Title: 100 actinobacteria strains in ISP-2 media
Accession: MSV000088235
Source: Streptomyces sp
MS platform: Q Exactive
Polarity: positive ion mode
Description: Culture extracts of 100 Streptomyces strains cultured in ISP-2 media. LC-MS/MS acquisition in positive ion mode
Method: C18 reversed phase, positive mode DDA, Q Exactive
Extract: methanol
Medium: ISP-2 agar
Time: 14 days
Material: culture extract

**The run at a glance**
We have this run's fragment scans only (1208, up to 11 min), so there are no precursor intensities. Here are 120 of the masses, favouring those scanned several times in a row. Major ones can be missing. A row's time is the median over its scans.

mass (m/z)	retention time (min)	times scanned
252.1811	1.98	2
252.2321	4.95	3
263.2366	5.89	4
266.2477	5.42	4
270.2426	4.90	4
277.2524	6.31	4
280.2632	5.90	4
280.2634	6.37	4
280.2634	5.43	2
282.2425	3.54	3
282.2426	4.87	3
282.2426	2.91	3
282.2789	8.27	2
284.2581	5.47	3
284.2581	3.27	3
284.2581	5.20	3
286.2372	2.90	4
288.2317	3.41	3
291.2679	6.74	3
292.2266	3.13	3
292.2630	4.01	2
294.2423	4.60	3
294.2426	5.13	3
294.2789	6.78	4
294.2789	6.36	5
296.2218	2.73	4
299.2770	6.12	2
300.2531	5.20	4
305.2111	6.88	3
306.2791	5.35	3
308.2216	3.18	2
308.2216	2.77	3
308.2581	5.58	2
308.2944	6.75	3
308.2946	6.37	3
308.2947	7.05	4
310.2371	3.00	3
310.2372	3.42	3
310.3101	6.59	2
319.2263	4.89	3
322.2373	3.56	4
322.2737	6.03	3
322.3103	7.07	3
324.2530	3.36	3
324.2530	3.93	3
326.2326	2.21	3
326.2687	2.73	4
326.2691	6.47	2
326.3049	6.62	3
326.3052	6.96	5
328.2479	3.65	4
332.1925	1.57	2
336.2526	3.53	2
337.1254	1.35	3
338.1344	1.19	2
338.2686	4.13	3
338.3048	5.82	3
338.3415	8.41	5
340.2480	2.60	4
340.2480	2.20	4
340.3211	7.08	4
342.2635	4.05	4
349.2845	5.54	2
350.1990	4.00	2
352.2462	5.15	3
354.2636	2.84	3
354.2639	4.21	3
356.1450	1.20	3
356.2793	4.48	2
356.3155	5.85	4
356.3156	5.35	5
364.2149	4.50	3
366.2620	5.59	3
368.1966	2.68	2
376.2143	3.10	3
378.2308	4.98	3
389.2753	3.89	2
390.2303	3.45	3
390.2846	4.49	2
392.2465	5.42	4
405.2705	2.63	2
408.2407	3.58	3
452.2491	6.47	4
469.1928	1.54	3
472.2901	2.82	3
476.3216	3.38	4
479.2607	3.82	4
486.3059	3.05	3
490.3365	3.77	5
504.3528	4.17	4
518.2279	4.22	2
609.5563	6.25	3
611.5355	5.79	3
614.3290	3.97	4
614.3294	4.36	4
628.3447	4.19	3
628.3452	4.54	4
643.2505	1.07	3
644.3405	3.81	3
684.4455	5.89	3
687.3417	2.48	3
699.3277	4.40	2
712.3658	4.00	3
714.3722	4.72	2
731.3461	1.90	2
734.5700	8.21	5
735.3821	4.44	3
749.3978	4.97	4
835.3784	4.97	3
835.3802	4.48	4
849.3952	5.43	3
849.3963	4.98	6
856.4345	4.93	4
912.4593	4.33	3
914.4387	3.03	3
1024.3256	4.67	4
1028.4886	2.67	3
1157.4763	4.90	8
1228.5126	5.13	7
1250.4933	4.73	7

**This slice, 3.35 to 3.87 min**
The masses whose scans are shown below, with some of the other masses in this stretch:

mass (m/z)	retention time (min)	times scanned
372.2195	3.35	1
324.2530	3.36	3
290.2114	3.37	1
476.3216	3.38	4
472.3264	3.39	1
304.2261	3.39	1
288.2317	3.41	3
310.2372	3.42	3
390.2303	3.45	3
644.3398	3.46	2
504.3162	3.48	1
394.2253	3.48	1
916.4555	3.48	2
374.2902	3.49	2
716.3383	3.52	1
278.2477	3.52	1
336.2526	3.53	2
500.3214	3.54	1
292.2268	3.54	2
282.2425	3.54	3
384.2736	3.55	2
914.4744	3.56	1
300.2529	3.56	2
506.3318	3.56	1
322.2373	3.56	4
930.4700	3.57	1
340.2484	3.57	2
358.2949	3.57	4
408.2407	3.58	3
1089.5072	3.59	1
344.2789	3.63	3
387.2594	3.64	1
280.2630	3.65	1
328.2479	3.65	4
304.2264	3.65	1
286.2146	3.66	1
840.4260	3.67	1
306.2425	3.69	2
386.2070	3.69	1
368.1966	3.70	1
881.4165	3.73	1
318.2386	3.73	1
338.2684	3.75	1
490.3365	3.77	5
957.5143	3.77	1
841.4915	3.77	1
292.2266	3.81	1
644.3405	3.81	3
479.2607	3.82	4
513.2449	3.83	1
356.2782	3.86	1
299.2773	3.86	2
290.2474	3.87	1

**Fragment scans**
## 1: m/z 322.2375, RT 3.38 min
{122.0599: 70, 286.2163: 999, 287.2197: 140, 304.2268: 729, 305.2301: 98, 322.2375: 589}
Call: C19H32NO3+; most likely C19H31NO3 as [M+H]+. No structure assigned.

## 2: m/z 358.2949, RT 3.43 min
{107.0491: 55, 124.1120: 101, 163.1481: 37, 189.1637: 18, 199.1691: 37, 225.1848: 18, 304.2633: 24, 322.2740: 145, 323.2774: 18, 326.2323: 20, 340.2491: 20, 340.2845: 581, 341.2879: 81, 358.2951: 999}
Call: The ion is C20H40NO4+.

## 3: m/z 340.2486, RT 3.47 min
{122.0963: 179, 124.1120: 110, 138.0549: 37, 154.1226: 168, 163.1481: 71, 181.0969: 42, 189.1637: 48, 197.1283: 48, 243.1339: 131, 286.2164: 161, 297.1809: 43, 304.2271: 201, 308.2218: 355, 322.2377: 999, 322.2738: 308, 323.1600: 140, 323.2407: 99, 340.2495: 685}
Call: C19H34NO4+; most likely C19H33NO4 as [M+H]+. No structure assigned.

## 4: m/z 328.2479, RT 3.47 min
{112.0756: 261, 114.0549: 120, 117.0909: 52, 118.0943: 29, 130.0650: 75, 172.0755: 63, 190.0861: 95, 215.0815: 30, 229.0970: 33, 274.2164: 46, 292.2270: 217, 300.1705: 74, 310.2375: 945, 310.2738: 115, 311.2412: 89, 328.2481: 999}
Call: C18H34NO4+; most likely C18H33NO4 as [M+H]+. No structure assigned.

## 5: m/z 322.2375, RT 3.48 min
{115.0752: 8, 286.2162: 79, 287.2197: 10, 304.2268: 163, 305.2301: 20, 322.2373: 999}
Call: Comes out with scan 3, and together they fit one molecule, C19H33NO4, as [M+H]+ there and [M+H-H2O]+ here. That would make the ion C19H32NO3+.

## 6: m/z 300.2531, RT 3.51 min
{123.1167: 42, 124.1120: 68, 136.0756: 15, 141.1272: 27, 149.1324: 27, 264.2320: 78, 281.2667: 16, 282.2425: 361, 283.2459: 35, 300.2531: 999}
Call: C17H34NO3+; most likely C17H33NO3 as [M+H]+. No structure assigned.

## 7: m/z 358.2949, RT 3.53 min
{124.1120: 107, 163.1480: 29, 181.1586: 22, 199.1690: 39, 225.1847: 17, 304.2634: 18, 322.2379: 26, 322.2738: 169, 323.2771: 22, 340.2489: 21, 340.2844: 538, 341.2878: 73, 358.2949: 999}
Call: The ion is C20H40NO4+.

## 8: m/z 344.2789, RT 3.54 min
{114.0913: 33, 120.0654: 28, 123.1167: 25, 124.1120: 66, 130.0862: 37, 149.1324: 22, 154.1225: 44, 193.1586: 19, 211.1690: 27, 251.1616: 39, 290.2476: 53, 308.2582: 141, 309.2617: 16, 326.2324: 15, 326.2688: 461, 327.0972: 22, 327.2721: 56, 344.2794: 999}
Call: The ion is C19H38NO4+.

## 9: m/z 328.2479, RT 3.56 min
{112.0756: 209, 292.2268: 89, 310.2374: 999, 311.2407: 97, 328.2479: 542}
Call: C18H34NO4+; most likely C18H33NO4 as [M+H]+. No structure assigned.

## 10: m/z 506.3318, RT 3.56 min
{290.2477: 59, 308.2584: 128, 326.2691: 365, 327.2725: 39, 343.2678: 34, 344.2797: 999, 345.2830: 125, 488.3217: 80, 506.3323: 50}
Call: Losses from the precursor: C6H10O5 to 344.2797, C6H12O6 to 326.2691. Best ion formula, uncertain: C25H48NO9+.

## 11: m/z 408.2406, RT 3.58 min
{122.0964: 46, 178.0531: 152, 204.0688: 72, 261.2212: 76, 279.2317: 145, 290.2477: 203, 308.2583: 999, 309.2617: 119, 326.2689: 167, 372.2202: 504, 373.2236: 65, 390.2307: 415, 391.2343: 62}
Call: Losses from the precursor: H2O to 390.2307, 2 H2O to 372.2202. Formula candidates: C19H38NO6S+, score 0.33; C21H35N3O3P+, score 0.16.

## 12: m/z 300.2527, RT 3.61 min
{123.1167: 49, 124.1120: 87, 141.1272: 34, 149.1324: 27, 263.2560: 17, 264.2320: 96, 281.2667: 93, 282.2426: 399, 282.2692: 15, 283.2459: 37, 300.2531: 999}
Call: C17H34NO3+; most likely C17H33NO3 as [M+H]+. No structure assigned.

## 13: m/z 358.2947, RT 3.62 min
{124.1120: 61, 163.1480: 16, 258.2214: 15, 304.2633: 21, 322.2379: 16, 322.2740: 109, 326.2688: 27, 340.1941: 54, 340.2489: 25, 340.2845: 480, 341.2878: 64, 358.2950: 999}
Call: The ion is C20H40NO4+.

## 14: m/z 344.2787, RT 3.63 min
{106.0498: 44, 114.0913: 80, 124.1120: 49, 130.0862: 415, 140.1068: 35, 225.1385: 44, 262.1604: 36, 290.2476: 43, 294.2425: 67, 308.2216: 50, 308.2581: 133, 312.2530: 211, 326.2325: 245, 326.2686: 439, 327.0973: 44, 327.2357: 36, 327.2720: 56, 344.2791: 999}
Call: The ion is C19H38NO4+.

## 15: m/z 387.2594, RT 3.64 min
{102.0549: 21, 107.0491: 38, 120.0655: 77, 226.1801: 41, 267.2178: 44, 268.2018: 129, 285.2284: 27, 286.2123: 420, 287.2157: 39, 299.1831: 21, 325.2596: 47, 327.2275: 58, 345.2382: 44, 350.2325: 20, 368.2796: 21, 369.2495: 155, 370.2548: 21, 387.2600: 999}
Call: Losses from the precursor: H2O to 369.2495. Small ions: 120.0655 C4H10NO3+, 102.0549 C4H8NO2+. Formula candidates: C18H35N4O5+, score 0.81. Top candidate: [M+H]+ of C18H34N4O5.

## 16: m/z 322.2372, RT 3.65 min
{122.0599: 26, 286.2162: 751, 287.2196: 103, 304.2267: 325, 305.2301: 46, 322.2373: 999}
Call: Elutes with scan 3, and the two masses fit one molecule, C19H33NO4, as [M+H]+ there and [M+H-H2O]+ here. So this ion is probably C19H32NO3+.

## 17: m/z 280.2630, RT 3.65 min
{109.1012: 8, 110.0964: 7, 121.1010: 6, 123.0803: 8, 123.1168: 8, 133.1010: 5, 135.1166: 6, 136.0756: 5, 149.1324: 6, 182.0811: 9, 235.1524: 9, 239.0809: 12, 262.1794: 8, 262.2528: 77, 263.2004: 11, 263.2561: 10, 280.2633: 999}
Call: The ion is C18H34NO+.

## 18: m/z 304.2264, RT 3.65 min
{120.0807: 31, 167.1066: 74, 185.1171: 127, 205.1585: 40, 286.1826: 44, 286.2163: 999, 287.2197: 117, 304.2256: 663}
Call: The ion is C19H30NO2+.

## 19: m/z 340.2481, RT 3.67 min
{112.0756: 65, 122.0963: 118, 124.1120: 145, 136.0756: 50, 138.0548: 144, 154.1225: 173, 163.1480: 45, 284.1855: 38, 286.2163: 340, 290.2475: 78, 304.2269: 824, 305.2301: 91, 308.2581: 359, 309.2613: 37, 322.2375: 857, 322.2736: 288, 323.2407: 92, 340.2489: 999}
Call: C19H34NO4+; most likely C19H33NO4 as [M+H]+. No structure assigned.

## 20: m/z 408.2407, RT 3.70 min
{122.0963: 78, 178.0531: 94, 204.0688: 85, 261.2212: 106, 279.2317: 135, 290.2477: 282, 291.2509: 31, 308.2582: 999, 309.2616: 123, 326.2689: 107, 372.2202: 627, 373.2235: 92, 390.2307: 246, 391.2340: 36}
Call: Losses from the precursor: H2O to 390.2307, 2 H2O to 372.2202. Small ions: 122.0963 C8H12N+. Formula candidates: C21H35N3O3P+, score 0.13.

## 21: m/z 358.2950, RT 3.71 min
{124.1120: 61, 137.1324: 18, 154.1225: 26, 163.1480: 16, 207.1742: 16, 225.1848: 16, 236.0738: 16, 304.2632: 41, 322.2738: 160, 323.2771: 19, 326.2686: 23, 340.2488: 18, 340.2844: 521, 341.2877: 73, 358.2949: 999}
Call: The ion is C20H40NO4+.

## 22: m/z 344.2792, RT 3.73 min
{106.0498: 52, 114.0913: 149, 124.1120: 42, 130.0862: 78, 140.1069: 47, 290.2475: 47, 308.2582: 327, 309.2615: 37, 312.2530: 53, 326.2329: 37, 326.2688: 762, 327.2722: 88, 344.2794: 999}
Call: The ion is C19H38NO4+.

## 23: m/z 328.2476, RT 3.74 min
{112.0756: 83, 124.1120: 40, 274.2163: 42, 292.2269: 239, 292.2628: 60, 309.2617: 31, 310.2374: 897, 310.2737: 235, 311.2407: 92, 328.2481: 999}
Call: C18H34NO4+; most likely C18H33NO4 as [M+H]+. No structure assigned.

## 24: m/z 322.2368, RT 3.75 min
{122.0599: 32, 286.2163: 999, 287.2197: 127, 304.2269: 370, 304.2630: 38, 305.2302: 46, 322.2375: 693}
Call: This mass peaks at the same time as that of scan 3, and together they fit one molecule, C19H33NO4, as [M+H]+ there and [M+H-H2O]+ here. The ion is then C19H32NO3+.

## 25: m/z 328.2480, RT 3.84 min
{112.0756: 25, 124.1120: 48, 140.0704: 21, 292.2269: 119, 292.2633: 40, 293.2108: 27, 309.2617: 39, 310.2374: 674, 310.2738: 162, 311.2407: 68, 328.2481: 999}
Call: C18H34NO4+; most likely C18H33NO4 as [M+H]+. No structure assigned.

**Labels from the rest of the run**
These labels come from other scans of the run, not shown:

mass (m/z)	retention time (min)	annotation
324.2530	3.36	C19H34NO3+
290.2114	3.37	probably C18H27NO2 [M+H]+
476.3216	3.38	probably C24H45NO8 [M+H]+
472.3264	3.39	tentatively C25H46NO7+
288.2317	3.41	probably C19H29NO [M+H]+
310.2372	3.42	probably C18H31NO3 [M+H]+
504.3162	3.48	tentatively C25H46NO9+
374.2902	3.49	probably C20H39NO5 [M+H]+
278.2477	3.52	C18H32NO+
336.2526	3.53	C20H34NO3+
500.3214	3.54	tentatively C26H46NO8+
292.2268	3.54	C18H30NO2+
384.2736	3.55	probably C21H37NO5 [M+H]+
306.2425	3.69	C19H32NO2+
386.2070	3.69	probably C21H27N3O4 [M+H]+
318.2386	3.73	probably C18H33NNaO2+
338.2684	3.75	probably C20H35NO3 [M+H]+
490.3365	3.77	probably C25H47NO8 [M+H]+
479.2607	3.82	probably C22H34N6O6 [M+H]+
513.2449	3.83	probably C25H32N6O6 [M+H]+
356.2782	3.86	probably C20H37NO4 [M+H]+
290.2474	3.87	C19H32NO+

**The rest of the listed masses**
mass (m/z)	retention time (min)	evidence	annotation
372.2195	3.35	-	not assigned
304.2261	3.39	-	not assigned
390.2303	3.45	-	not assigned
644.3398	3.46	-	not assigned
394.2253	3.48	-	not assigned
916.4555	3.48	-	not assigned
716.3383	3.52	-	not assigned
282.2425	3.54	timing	probably [M+H-H2O]+ of the molecule that gives 300.2529 (C17H33NO3)
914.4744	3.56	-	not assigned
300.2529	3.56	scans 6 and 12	probably C17H33NO3 [M+H]+
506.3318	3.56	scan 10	tentatively C25H48NO9+
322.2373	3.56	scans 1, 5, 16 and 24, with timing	probably [M+H-H2O]+ of the molecule that gives 340.2484 (C19H33NO4)
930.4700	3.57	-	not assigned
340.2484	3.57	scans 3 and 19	probably C19H33NO4 [M+H]+
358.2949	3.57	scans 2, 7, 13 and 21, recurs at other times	C20H40NO4+ (perhaps background, or a peak's tail)
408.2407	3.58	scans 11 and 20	not assigned
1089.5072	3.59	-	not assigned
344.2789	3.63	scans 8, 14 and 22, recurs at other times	C19H38NO4+ (perhaps background, or a peak's tail)
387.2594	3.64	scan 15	not assigned
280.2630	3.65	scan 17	C18H34NO+
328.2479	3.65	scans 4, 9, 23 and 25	probably C18H33NO4 [M+H]+
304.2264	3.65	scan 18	C19H30NO2+
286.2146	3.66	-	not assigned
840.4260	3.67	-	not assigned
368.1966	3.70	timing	probably [M+H-H2O]+ of the molecule that gives 386.2070 (C21H27N3O4)
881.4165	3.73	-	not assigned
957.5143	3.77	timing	probably [2M+H]+ of the molecule that gives 479.2607 (C22H34N6O6)
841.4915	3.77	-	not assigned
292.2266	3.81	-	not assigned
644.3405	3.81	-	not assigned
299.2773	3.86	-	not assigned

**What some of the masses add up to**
- At 3.56 min, 2 masses probably come from one molecule, C17H33NO3: 300.2529 [M+H]+ and 282.2425 [M+H-H2O]+.
- At 3.57 min, 2 masses probably come from one molecule, C19H33NO4: 340.2484 [M+H]+ and 322.2373 [M+H-H2O]+.
- At 3.69 min, 2 masses probably come from one molecule, C21H27N3O4: 386.2070 [M+H]+ and 368.1966 [M+H-H2O]+.
- At 3.82 min, 2 masses probably come from one molecule, C22H34N6O6: 479.2607 [M+H]+ and 957.5143 [2M+H]+.